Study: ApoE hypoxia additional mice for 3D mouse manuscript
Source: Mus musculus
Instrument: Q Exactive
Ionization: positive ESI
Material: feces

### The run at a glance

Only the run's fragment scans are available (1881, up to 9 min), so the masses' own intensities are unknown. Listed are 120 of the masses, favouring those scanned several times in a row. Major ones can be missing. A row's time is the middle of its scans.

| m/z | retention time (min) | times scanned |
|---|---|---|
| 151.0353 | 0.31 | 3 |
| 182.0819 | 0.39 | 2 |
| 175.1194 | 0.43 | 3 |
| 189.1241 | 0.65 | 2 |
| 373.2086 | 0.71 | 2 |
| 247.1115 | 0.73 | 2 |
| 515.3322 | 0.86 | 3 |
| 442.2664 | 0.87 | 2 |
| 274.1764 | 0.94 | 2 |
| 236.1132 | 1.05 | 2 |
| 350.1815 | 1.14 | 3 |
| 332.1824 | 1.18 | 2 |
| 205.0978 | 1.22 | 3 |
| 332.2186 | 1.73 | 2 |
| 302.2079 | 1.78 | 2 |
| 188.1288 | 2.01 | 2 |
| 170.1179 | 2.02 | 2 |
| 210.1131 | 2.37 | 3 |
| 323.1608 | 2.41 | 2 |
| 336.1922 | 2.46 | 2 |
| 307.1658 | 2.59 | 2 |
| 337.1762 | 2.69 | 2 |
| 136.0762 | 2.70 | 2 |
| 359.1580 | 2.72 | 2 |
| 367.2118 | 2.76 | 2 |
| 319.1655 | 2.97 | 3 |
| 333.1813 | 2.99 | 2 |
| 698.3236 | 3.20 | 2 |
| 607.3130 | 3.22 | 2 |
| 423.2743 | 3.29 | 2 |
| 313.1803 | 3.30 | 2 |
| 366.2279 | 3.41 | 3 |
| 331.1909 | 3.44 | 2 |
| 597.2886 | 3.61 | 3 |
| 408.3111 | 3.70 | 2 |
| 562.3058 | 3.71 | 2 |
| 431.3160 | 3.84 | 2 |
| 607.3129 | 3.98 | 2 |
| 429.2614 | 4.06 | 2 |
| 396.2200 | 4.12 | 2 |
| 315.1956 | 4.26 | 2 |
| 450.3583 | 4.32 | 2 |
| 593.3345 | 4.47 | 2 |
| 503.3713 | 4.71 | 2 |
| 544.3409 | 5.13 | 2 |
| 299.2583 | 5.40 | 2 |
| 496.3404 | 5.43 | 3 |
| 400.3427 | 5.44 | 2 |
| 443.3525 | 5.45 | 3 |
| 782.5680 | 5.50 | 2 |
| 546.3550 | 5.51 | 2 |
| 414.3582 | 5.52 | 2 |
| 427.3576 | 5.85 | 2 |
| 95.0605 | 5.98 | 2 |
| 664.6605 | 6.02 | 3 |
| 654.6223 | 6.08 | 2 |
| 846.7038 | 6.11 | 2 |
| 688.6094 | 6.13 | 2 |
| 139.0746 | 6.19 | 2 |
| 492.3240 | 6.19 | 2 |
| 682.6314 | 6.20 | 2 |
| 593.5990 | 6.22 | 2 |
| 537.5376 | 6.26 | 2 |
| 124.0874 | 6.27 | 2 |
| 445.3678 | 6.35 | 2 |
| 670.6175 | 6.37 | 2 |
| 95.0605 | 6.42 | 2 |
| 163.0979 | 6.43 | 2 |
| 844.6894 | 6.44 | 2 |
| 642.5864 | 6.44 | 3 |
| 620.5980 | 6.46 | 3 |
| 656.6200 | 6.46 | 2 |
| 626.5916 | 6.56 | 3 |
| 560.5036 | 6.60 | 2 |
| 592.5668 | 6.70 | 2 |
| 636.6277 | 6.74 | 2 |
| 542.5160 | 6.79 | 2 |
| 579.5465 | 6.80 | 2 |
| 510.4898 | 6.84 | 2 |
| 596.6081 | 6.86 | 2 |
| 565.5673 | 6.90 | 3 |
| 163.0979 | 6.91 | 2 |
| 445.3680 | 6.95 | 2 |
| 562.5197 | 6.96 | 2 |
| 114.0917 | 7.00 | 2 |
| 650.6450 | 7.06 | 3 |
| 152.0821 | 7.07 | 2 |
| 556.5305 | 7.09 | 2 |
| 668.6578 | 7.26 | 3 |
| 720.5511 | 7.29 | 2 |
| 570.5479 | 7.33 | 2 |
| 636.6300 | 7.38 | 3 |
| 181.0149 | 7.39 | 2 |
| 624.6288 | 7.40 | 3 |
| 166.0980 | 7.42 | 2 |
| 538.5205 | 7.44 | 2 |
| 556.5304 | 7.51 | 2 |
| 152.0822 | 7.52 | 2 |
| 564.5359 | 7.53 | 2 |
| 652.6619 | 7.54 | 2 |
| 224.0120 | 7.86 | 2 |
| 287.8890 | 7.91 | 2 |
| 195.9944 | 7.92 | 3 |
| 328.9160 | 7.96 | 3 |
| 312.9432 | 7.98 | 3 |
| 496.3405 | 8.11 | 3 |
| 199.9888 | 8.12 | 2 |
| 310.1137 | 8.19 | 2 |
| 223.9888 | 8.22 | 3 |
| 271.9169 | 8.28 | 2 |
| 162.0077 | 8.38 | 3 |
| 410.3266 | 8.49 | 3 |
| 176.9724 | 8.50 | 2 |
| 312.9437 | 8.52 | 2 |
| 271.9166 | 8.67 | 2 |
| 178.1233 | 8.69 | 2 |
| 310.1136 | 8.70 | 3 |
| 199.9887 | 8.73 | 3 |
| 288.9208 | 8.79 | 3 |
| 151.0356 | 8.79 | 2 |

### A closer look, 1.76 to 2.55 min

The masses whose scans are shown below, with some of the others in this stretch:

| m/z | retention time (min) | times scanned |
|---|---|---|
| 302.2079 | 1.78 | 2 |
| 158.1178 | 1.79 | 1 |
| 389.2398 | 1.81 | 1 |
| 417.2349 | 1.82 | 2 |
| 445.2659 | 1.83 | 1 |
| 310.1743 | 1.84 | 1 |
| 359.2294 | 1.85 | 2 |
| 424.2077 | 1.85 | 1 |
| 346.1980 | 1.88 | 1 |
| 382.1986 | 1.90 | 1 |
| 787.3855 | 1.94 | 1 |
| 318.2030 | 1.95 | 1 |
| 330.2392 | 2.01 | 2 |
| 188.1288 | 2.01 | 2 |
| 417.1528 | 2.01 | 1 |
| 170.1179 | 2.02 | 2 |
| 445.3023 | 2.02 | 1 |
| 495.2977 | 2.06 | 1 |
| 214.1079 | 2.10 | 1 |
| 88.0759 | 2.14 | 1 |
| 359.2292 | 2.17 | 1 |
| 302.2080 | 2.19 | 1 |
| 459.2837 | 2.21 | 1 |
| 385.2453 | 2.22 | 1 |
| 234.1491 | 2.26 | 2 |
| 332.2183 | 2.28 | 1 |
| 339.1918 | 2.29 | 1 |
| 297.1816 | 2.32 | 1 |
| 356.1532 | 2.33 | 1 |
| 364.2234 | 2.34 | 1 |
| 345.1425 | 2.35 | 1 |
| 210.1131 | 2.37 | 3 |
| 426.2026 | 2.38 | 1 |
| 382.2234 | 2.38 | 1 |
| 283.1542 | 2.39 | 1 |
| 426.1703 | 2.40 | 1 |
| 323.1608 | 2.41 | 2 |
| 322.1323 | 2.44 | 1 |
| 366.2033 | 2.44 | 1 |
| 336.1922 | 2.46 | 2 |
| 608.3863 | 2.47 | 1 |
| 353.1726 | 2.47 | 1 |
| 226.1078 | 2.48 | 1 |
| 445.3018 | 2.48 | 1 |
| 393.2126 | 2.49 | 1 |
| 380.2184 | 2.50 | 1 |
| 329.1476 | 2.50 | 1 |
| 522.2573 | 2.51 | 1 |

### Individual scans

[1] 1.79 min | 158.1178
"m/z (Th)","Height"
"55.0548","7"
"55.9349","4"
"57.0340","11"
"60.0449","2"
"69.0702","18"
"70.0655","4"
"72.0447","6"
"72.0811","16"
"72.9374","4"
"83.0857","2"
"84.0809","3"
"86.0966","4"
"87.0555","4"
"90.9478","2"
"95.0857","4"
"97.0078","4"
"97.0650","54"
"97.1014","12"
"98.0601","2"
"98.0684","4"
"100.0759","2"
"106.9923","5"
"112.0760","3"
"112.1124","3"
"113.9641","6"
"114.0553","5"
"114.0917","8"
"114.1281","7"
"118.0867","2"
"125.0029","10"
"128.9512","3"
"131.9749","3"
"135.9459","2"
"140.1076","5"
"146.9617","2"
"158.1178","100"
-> The ion is C8H16NO2+. Confidence 0.95.
Peaks:
  m/z 158.1178 C8H16NO2+ precursor
  m/z 140.1076 C8H14NO+ (H2O lost)
  m/z 114.1281 C7H16N+ (CO2 lost)
  m/z 114.0917 C6H12NO+ (C2H4O lost)
  m/z 114.0553 C5H8NO2+ (C3H8 lost)
  m/z 112.1124 C7H14N+ (CH2O2 lost)
  m/z 112.0760 C6H10NO+ (C2H6O lost)
  m/z 97.1014 C7H13+ (CH3NO2 lost)
  m/z 97.0650 C6H9O+ (C2H7NO lost)
  m/z 95.0857 C7H11+ (CH5NO2 lost)
  m/z 86.0966 C5H12N+ (C3H4O2 lost)
  m/z 84.0809 C5H10N+ (C3H6O2 lost)
  m/z 72.0811 C4H10N+ (C4H6O2 lost)
  m/z 72.0447 C3H6NO+ (C5H10O lost)
  m/z 70.0655 C4H8N+ (C4H8O2 lost)
  m/z 69.0702 C5H9+ (C3H7NO2 lost)
  m/z 60.0449 C2H6NO+ (C6H10O lost)
  m/z 57.0340 C3H5O+ (C5H11NO lost)
  m/z 55.0548 C4H7+ (C4H9NO2 lost)

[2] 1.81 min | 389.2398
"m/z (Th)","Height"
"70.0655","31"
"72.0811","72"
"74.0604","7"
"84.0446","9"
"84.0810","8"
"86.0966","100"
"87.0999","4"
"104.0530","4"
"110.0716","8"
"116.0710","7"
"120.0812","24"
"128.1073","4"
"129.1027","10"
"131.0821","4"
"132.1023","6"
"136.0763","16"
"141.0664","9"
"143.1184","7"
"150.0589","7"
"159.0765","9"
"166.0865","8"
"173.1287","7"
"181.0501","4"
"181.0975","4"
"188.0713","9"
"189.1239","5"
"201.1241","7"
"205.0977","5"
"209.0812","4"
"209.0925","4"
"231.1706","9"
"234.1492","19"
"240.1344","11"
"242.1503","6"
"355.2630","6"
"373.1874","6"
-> Likely formula C17H32N4O6 ([M+H]+, ion C17H33N4O6+). Confidence 0.93.
Peaks:
  m/z 242.1503 C11H20N3O3+ (C6H13NO3 lost)
  m/z 240.1344 C11H18N3O3+ (C6H15NO3 lost)
  m/z 234.1492 C14H20NO2+
  m/z 231.1706 C11H23N2O3+ (C6H10N2O3 lost)
  m/z 209.0925 C10H13N2O3+
  m/z 209.0812 C11H13O4+
  m/z 205.0977 C11H13N2O2+
  m/z 201.1241 C9H17N2O3+ (C8H16N2O3 lost)
  m/z 189.1239 C8H17N2O3+
  m/z 188.0713 C11H10NO2+
  m/z 181.0975 C9H13N2O2+
  m/z 173.1287 C8H17N2O2+
  m/z 166.0865 C9H12NO2+
  m/z 159.0765 C6H11N2O3+
  m/z 143.1184 C7H15N2O+
  m/z 141.0664 C6H9N2O2+
  m/z 136.0763 C8H10NO+
  m/z 132.1023 C6H14NO2+
  m/z 131.0821 C5H11N2O2+
  m/z 129.1027 C6H13N2O+
  m/z 128.1073 C7H14NO+
  m/z 120.0812 C8H10N+
  m/z 116.0710 C5H10NO2+
  m/z 110.0716 C5H8N3+
  m/z 86.0966 C5H12N+
  m/z 84.0810 C5H10N+
  m/z 84.0446 C4H6NO+
  m/z 74.0604 C3H8NO+
  m/z 72.0811 C4H10N+
  m/z 70.0655 C4H8N+

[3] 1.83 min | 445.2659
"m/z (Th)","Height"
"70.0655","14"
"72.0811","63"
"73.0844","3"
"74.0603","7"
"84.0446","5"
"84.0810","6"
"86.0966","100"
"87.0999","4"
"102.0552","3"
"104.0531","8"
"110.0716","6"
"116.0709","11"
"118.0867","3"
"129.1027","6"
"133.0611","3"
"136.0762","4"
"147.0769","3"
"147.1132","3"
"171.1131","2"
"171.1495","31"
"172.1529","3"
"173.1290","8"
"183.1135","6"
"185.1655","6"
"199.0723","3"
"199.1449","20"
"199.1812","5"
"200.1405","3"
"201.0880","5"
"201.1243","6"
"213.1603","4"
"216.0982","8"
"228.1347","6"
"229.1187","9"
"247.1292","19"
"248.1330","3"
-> Likely formula C20H36N4O7 ([M+H]+, ion C20H37N4O7+). Confidence 0.98.
Peaks:
  m/z 247.1292 C10H19N2O5+ (C10H18N2O2 lost)
  m/z 229.1187 C10H17N2O4+
  m/z 228.1347 C10H18N3O3+
  m/z 216.0982 C8H14N3O4+
  m/z 213.1603 C11H21N2O2+
  m/z 201.1243 C9H17N2O3+
  m/z 201.0880 C8H13N2O4+
  m/z 199.1812 C11H23N2O+
  m/z 199.1449 C10H19N2O2+
  m/z 185.1655 C10H21N2O+
  m/z 183.1135 C9H15N2O2+
  m/z 173.1290 C8H17N2O2+
  m/z 171.1495 C9H19N2O+
  m/z 136.0762 C8H10NO+
  m/z 129.1027 C6H13N2O+
  m/z 116.0709 C5H10NO2+
  m/z 110.0716 C5H8N3+
  m/z 86.0966 C5H12N+
  m/z 84.0810 C5H10N+
  m/z 84.0446 C4H6NO+
  m/z 74.0603 C3H8NO+
  m/z 72.0811 C4H10N+
  m/z 70.0655 C4H8N+

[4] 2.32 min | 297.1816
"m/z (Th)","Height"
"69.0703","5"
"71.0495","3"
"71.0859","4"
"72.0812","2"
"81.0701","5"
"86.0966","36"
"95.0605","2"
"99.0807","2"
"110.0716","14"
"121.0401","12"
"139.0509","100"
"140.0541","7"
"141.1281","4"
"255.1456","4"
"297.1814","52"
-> Best ion formula, uncertain: C15H25N2O4+. This spectrum alone may not be enough to confirm it. Confidence 0.76.
Peaks:
  m/z 297.1814 C15H25N2O4+ precursor
  m/z 141.1281 C9H17O+ (C6H8N2O3 lost)
  m/z 139.0509 C6H7N2O2+ (C9H18O2 lost)
  m/z 121.0401 C6H5N2O+ (C9H20O3 lost)
  m/z 86.0966 C5H12N+
  m/z 81.0701 C6H9+
  m/z 71.0859 C5H11+
  m/z 69.0703 C5H9+

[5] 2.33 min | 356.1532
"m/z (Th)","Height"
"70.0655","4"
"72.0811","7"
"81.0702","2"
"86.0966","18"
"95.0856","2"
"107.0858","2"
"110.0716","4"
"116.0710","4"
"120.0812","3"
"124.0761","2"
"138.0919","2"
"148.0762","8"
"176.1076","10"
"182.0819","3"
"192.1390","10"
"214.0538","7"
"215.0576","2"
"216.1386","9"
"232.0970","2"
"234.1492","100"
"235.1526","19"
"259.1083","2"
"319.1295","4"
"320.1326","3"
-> Best ion formula, uncertain: C16H23N2O7+. The selected precursor is its M+1 isotope peak. Confidence 0.75.

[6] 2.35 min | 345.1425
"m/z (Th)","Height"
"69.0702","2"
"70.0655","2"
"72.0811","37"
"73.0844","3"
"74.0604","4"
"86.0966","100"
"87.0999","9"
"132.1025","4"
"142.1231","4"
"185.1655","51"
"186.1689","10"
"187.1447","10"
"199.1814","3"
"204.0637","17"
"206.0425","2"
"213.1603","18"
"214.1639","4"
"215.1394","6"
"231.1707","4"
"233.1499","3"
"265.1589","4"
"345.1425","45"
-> Low-mass fragments fit 86.0966 C5H12N+, 72.0811 C4H10N+. Commonly read as 86.0966 (leucine or isoleucine immonium), though other structures fit. Formula: undetermined. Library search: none.

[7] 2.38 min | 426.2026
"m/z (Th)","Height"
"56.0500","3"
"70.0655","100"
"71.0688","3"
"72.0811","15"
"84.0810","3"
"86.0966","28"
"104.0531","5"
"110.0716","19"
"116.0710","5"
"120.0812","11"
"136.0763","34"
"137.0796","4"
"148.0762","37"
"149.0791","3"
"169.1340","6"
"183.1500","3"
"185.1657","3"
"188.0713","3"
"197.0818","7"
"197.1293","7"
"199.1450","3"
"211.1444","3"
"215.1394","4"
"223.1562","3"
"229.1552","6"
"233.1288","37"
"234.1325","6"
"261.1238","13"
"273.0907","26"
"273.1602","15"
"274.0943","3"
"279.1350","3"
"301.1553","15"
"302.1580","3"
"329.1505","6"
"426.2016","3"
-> Best ion formula, uncertain: C23H28N3O5+. Confidence 0.69.
Peaks:
  m/z 426.2016 C23H28N3O5+ precursor
  m/z 329.1505 C18H21N2O4+ (C5H7NO lost)
  m/z 301.1553 C17H21N2O3+ (C6H7NO2 lost)
  m/z 273.1602 C16H21N2O2+ (C7H7NO3 lost)
  m/z 261.1238 C14H17N2O3+ (C9H11NO2 lost)
  m/z 233.1288 C13H17N2O2+ (C10H11NO3 lost)
  m/z 229.1552 C11H21N2O3+ (C12H7NO2 lost)
  m/z 197.1293 C10H17N2O2+
  m/z 197.0818 C10H13O4+
  m/z 169.1340 C9H17N2O+
  m/z 148.0762 C9H10NO+
  m/z 136.0763 C8H10NO+
  m/z 120.0812 C8H10N+
  m/z 116.0710 C5H10NO2+
  m/z 110.0716 C5H8N3+
  m/z 86.0966 C5H12N+
  m/z 72.0811 C4H10N+
  m/z 70.0655 C4H8N+
Ranked candidates for C23H27N3O5 [M+H]+:
  Pro-Tyr-Phe, O=C(O)C(Cc1ccccc1)NC(=O)C(Cc1ccc(O)cc1)NC(=O)C1CCCN1 0.20
  not listed 0.80

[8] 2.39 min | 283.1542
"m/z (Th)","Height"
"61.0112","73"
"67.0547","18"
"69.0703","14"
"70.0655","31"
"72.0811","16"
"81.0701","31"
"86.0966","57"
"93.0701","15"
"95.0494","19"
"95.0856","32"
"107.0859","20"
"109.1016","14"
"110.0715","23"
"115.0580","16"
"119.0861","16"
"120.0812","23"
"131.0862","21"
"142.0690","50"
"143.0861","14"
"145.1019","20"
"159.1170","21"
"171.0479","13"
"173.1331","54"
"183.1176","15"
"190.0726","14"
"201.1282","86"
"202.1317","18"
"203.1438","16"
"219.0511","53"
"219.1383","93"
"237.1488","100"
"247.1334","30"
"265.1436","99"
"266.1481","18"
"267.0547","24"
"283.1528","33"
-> Mass differences fit H2O to 265.1436, 2 H2O to 247.1334, CH2O2 to 237.1488, CH2O2 + H2O to 219.1383. Low-mass fragments fit 173.1331 C13H17+, 159.1170 C12H15+, 145.1019 C11H13+, 131.0862 C10H11+, 120.0812 C8H10N+, 119.0861 C9H11+, 110.0715 C5H8N3+, 109.1016 C8H13+, 107.0859 C8H11+, 95.0856 C7H11+, 95.0494 C6H7O+, 93.0701 C7H9+, 86.0966 C5H12N+, 81.0701 C6H9+, 72.0811 C4H10N+, 70.0655 C4H8N+, 69.0703 C5H9+, 67.0547 C5H7+. Commonly read as 120.0812 (phenylalanine immonium), 110.0715 (histidine immonium), 86.0966 (leucine or isoleucine immonium), though other structures fit. Formula: undetermined. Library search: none.

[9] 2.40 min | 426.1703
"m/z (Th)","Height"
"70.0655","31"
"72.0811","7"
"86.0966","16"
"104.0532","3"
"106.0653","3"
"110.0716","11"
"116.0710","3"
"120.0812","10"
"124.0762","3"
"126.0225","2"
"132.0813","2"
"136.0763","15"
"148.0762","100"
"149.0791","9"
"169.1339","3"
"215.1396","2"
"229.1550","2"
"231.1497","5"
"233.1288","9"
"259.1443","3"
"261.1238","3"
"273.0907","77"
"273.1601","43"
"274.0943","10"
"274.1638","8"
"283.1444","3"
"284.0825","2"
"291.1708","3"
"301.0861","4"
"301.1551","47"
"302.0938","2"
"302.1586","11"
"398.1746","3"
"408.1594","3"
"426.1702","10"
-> Ranked ion formulas (unconfirmed): C19H28N3O6S+ 0.61. If right, neutral C19H27N3O6S, [M+H]+. Assuming C19H28N3O6S+: fragment formulas: 301.1551 C17H21N2O3+, 273.1601 C16H21N2O2+, 273.0907 C11H17N2O4S+, 233.1288 C13H17N2O2+, 231.1497 C14H19N2O+, 148.0762 C9H10NO+, 136.0763 C8H10NO+, 120.0812 C8H10N+, 110.0716 C5H8N3+, 86.0966 C5H12N+, 72.0811 C4H10N+, 70.0655 C4H8N+. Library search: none.

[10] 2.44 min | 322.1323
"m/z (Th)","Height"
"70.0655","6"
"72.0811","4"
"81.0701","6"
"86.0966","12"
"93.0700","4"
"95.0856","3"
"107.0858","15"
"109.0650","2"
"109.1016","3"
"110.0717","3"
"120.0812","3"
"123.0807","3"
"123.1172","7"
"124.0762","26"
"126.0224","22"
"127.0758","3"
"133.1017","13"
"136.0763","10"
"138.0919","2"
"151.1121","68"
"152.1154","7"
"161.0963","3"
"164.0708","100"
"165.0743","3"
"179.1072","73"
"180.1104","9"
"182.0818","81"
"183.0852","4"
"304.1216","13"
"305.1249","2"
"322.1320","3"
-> Best ion formula, uncertain: C13H24NO6S+. Confidence 0.73.
Peaks:
  m/z 322.1320 C13H24NO6S+ precursor
  m/z 304.1216 C13H22NO5S+ (H2O lost)
  m/z 182.0818 C9H12NO3+
  m/z 179.1072 C11H15O2+
  m/z 164.0708 C9H10NO2+
  m/z 151.1121 C10H15O+ (C3H9NO5S lost)
  m/z 136.0763 C8H10NO+
  m/z 133.1017 C10H13+
  m/z 126.0224 C2H8NO3S+ (C11H16O3 lost)
  m/z 124.0762 C7H10NO+ (C6H14O5S lost)
  m/z 123.1172 C9H15+ (C4H9NO6S lost)
  m/z 107.0858 C8H11+
  m/z 86.0966 C5H12N+
  m/z 81.0701 C6H9+
  m/z 70.0655 C4H8N+

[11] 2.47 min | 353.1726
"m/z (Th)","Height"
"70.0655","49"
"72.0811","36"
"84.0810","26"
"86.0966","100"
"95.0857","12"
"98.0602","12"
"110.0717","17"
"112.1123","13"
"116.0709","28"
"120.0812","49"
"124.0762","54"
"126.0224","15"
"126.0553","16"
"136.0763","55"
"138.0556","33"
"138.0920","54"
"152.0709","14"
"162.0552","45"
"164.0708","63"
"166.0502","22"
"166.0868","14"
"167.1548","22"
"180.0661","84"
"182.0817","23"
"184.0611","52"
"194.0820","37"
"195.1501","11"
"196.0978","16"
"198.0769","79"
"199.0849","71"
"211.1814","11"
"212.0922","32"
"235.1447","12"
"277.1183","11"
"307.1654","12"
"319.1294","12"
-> Low-mass fragments fit 167.1548 C10H19N2+, 152.0709 C8H10NO2+, 138.0920 C8H12NO+, 138.0556 C7H8NO2+, 136.0763 C8H10NO+, 126.0553 C6H8NO2+, 124.0762 C7H10NO+, 120.0812 C8H10N+, 116.0709 C5H10NO2+, 112.1123 C7H14N+, 110.0717 C5H8N3+, 98.0602 C5H8NO+, 95.0857 C7H11+, 86.0966 C5H12N+, 84.0810 C5H10N+, 72.0811 C4H10N+, 70.0655 C4H8N+. Commonly read as 136.0763 (tyrosine immonium), 120.0812 (phenylalanine immonium), 110.0717 (histidine immonium), though other structures fit. Ranked ion formulas (unconfirmed): C17H25N2O6+ 0.38. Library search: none.

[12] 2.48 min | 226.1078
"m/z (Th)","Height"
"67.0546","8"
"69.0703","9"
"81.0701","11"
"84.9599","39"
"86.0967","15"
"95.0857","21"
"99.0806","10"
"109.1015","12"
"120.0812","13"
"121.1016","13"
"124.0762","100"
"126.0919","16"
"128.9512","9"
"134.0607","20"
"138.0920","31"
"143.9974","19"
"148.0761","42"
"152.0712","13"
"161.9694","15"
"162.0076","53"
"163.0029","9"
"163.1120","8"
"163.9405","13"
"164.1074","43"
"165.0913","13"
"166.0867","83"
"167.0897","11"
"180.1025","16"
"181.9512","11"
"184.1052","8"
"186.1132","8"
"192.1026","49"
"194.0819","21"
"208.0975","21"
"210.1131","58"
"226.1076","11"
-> Likely formula C11H15NO4 ([M+H]+, ion C11H16NO4+). Confidence 0.75.
Peaks:
  m/z 226.1076 C11H16NO4+ precursor
  m/z 208.0975 C11H14NO3+ (H2O lost)
  m/z 194.0819 C10H12NO3+ (CH4O lost)
  m/z 180.1025 C10H14NO2+ (CH2O2 lost)
  m/z 166.0867 C9H12NO2+ (C2H4O2 lost)
  m/z 165.0913 C10H13O2+ (CH3NO2 lost)
  m/z 164.1074 C10H14NO+ (CH2O3 lost)
  m/z 152.0712 C8H10NO2+ (C3H6O2 lost)
  m/z 148.0761 C9H10NO+ (C2H6O3 lost)
  m/z 138.0920 C8H12NO+ (C3H4O3 lost)
  m/z 134.0607 C8H8NO+ (C3H8O3 lost)
  m/z 126.0919 C7H12NO+ (C4H4O3 lost)
  m/z 124.0762 C7H10NO+ (C4H6O3 lost)
  m/z 121.1016 C9H13+ (C2H3NO4 lost)
  m/z 120.0812 C8H10N+ (C3H6O4 lost)
  m/z 109.1015 C8H13+ (C3H3NO4 lost)
  m/z 99.0806 C6H11O+ (C5H5NO3 lost)
  m/z 95.0857 C7H11+ (C4H5NO4 lost)
  m/z 86.0967 C5H12N+ (C6H4O4 lost)
  m/z 81.0701 C6H9+ (C5H7NO4 lost)
  m/z 69.0703 C5H9+ (C6H7NO4 lost)
  m/z 67.0546 C5H7+ (C6H9NO4 lost)

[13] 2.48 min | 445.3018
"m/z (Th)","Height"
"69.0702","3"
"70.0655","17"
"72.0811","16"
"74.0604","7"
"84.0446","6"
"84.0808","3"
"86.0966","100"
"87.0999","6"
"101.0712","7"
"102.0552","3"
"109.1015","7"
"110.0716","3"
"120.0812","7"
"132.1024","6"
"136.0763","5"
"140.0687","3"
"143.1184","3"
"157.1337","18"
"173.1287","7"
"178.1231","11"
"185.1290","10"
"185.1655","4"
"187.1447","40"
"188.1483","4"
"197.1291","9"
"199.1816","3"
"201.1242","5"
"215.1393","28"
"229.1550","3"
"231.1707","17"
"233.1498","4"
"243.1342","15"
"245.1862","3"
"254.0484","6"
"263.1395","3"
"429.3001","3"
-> Likely formula C21H40N4O6 ([M+H]+, ion C21H41N4O6+). Confidence 0.94.
Peaks:
  m/z 243.1342 C11H19N2O4+
  m/z 233.1498 C10H21N2O4+
  m/z 231.1707 C11H23N2O3+
  m/z 215.1393 C10H19N2O3+
  m/z 201.1242 C9H17N2O3+
  m/z 197.1291 C10H17N2O2+
  m/z 187.1447 C9H19N2O2+
  m/z 185.1655 C10H21N2O+
  m/z 185.1290 C9H17N2O2+
  m/z 178.1231 C11H16NO+
  m/z 173.1287 C8H17N2O2+
  m/z 157.1337 C8H17N2O+
  m/z 136.0763 C8H10NO+
  m/z 132.1024 C6H14NO2+
  m/z 120.0812 C8H10N+
  m/z 109.1015 C8H13+
  m/z 101.0712 C4H9N2O+
  m/z 86.0966 C5H12N+
  m/z 84.0446 C4H6NO+
  m/z 74.0604 C3H8NO+
  m/z 72.0811 C4H10N+
  m/z 70.0655 C4H8N+

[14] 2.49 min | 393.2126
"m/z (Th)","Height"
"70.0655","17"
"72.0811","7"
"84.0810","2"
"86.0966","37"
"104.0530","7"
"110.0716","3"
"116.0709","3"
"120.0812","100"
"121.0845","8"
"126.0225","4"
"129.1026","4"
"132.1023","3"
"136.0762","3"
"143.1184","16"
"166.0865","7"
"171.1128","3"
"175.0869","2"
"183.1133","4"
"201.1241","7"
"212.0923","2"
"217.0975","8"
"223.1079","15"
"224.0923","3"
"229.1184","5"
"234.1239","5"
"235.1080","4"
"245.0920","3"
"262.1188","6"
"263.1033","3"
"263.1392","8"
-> Likely formula C19H28N4O5 ([M+H]+, ion C19H29N4O5+). Confidence 0.97. Likely class: Polypeptides.
Peaks:
  m/z 263.1392 C14H19N2O3+ (C5H10N2O2 lost)
  m/z 262.1188 C13H16N3O3+ (C6H13NO2 lost)
  m/z 234.1239 C12H16N3O2+ (C7H13NO3 lost)
  m/z 229.1184 C10H17N2O4+ (C9H12N2O lost)
  m/z 223.1079 C11H15N2O3+ (C8H14N2O2 lost)
  m/z 217.0975 C12H13N2O2+ (C7H16N2O3 lost)
  m/z 201.1241 C9H17N2O3+ (C10H12N2O2 lost)
  m/z 166.0865 C9H12NO2+
  m/z 143.1184 C7H15N2O+
  m/z 120.0812 C8H10N+
  m/z 86.0966 C5H12N+
  m/z 72.0811 C4H10N+
  m/z 70.0655 C4H8N+

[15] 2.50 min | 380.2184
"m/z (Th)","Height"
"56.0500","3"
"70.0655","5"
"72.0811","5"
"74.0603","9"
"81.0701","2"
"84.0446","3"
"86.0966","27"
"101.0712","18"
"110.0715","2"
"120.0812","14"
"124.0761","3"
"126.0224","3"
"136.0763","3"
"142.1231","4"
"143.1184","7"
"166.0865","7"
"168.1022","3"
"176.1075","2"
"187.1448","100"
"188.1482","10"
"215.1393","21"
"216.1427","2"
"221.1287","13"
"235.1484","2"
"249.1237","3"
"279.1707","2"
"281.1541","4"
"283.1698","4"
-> Likely formula C19H29N3O5 ([M+H]+, ion C19H30N3O5+). Confidence 0.97. Likely class: Polypeptides.
Peaks:
  m/z 221.1287 C12H17N2O2+ (C7H13NO3 lost)
  m/z 215.1393 C10H19N2O3+ (C9H11NO2 lost)
  m/z 187.1448 C9H19N2O2+ (C10H11NO3 lost)
  m/z 166.0865 C9H12NO2+
  m/z 143.1184 C7H15N2O+
  m/z 142.1231 C8H16NO+
  m/z 120.0812 C8H10N+
  m/z 101.0712 C4H9N2O+
  m/z 86.0966 C5H12N+
  m/z 74.0603 C3H8NO+
  m/z 72.0811 C4H10N+
  m/z 70.0655 C4H8N+
Ranked candidates for C19H29N3O5 [M+H]+:
  Thr-Ile-Phe, CCC(C)C(NC(=O)C(N)C(C)O)C(=O)NC(Cc1ccccc1)C(=O)O 0.44
  Thr-Leu-Phe, CC(C)CC(NC(=O)C(N)C(C)O)C(=O)NC(Cc1ccccc1)C(=O)O 0.07
  not listed 0.49

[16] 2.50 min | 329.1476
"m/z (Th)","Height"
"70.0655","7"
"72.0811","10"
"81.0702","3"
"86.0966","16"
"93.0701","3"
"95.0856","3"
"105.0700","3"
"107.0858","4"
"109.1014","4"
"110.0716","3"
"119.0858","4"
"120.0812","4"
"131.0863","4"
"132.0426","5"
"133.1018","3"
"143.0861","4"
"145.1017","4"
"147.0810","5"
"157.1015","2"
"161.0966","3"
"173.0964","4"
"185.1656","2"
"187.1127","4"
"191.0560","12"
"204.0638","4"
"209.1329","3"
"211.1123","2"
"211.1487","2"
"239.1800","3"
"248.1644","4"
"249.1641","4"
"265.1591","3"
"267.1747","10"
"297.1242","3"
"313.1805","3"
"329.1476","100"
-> The ion is C16H22N2NaO4+. This ion alone may not settle the call. Confidence 0.97.
Peaks:
  m/z 329.1476 C16H22N2NaO4+ precursor
  m/z 248.1644 C15H22NO2+ (CNNaO2 lost)
  m/z 211.1123 C15H15O+
  m/z 204.0638 C9H11NNaO3+ (C7H11NO lost)
  m/z 191.0560 C8H10NNaO3+•
  m/z 187.1127 C13H15O+ (C3H7N2NaO3 lost)
  m/z 173.0964 C12H13O+ (C4H9N2NaO3 lost)
  m/z 161.0966 C11H13O+ (C5H9N2NaO3 lost)
  m/z 157.1015 C12H13+ (C4H9N2NaO4 lost)
  m/z 147.0810 C10H11O+ (C6H11N2NaO3 lost)
  m/z 145.1017 C11H13+ (C5H9N2NaO4 lost)
  m/z 143.0861 C11H11+ (C5H11N2NaO4 lost)
  m/z 133.1018 C10H13+ (C6H9N2NaO4 lost)
  m/z 132.0426 C6H7NNaO+ (C10H15NO3 lost)
  m/z 131.0863 C10H11+ (C6H11N2NaO4 lost)
  m/z 120.0812 C8H10N+
  m/z 119.0858 C9H11+
  m/z 109.1014 C8H13+
  m/z 107.0858 C8H11+
  m/z 105.0700 C8H9+
  m/z 95.0856 C7H11+
  m/z 93.0701 C7H9+
  m/z 86.0966 C5H12N+
  m/z 81.0702 C6H9+
  m/z 72.0811 C4H10N+
  m/z 70.0655 C4H8N+

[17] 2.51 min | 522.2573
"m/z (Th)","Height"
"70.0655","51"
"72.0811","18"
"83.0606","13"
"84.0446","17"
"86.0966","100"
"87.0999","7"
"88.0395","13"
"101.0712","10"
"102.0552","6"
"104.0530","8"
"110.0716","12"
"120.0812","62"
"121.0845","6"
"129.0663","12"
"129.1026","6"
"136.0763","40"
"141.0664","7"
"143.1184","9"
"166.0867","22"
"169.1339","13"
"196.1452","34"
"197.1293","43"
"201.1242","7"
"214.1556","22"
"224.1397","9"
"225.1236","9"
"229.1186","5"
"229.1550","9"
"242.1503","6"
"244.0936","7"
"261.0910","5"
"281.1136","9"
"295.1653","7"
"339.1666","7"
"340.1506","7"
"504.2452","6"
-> Likely formula C24H35N5O8 ([M+H]+, ion C24H36N5O8+). Confidence 0.93. Likely class: Polypeptides.
Peaks:
  m/z 504.2452 C24H34N5O7+ (H2O lost)
  m/z 340.1506 C15H22N3O6+ (C9H14N2O2 lost)
  m/z 339.1666 C15H23N4O5+ (C9H13NO3 lost)
  m/z 295.1653 C15H23N2O4+
  m/z 281.1136 C13H17N2O5+
  m/z 261.0910 C18H13O2+
  m/z 244.0936 C9H14N3O5+
  m/z 242.1503 C11H20N3O3+
  m/z 229.1550 C11H21N2O3+
  m/z 229.1186 C10H17N2O4+
  m/z 225.1236 C11H17N2O3+
  m/z 224.1397 C11H18N3O2+
  m/z 214.1556 C10H20N3O2+
  m/z 201.1242 C9H17N2O3+
  m/z 197.1293 C10H17N2O2+
  m/z 196.1452 C10H18N3O+
  m/z 169.1339 C9H17N2O+
  m/z 166.0867 C9H12NO2+
  m/z 143.1184 C7H15N2O+
  m/z 141.0664 C6H9N2O2+
  m/z 136.0763 C8H10NO+
  m/z 129.1026 C6H13N2O+
  m/z 129.0663 C5H9N2O2+
  m/z 120.0812 C8H10N+
  m/z 110.0716 C5H8N3+
  m/z 102.0552 C4H8NO2+
  m/z 101.0712 C4H9N2O+
  m/z 88.0395 C3H6NO2+
  m/z 86.0966 C5H12N+
  m/z 84.0446 C4H6NO+
  m/z 83.0606 C4H7N2+
  m/z 72.0811 C4H10N+
  m/z 70.0655 C4H8N+
Ranked candidates for C24H35N5O8 [M+H]+:
  CC(C)CC(NC(=O)C(N)CCC(N)=O)C(=O)NC(CC(=O)O)C(=O)NC(Cc1ccccc1)C(=O)O (in silico) 0.15
  CCC(C)C(NC(=O)C(N)CCC(N)=O)C(=O)NC(CC(=O)O)C(=O)NC(Cc1ccccc1)C(=O)O (in silico) 0.05
  not listed 0.80

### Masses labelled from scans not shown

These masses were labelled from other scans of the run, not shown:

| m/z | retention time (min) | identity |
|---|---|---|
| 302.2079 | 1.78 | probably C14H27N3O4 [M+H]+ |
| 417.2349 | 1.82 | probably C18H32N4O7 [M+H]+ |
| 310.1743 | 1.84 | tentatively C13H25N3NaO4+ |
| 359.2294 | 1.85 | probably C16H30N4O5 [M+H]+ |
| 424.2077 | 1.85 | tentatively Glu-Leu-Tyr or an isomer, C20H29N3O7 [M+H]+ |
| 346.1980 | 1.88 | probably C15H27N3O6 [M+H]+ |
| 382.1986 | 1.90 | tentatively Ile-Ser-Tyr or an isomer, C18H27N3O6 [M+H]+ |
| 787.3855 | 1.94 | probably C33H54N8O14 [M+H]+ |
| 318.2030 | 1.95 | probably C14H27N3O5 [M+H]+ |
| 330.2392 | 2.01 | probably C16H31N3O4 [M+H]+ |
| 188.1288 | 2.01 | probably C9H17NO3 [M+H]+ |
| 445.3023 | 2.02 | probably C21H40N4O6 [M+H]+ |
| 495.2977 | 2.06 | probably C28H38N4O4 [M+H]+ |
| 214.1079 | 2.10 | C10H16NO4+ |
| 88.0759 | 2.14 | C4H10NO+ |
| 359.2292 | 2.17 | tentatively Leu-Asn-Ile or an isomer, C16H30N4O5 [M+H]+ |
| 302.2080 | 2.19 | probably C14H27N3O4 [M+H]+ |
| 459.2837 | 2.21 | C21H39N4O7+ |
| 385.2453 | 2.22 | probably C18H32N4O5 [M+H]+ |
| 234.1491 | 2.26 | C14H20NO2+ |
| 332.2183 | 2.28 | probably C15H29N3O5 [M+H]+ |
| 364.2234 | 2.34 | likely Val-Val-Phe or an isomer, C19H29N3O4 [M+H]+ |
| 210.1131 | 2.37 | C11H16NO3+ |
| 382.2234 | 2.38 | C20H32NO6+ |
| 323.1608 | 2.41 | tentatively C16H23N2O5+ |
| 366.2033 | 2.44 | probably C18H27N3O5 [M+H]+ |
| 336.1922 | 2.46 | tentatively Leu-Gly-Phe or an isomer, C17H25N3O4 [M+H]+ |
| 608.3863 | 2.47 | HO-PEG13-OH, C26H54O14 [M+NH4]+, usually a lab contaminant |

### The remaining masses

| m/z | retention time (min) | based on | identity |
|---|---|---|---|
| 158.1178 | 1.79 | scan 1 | C8H16NO2+ |
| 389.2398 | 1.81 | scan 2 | probably C17H32N4O6 [M+H]+ |
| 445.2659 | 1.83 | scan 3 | probably C20H36N4O7 [M+H]+ |
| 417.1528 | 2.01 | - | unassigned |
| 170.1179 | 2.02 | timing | probably [M+H-H2O]+ of the molecule that gives 188.1288 (C9H17NO3) |
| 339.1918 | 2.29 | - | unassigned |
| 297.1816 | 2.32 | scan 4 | tentatively C15H25N2O4+ |
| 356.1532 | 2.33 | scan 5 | perhaps an isotope peak of C16H23N2O7+ |
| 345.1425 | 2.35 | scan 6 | unassigned |
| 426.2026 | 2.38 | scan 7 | tentatively C23H28N3O5+ |
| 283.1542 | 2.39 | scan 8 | unassigned |
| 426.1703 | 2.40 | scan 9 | unassigned |
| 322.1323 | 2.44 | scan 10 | tentatively C13H24NO6S+ |
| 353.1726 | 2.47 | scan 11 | unassigned |
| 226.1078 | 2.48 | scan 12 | probably C11H15NO4 [M+H]+ |
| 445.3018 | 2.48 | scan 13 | probably C21H40N4O6 [M+H]+ |
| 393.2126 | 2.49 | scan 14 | probably C19H28N4O5 [M+H]+ |
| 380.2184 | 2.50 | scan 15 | probably C19H29N3O5 [M+H]+ |
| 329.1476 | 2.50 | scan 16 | probably C16H22N2NaO4+ |
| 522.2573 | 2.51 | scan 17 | probably C24H35N5O8 [M+H]+ |

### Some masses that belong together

- At 2.01 min, 2 masses probably come from one molecule, C9H17NO3: 188.1288 [M+H]+ and 170.1179 [M+H-H2O]+.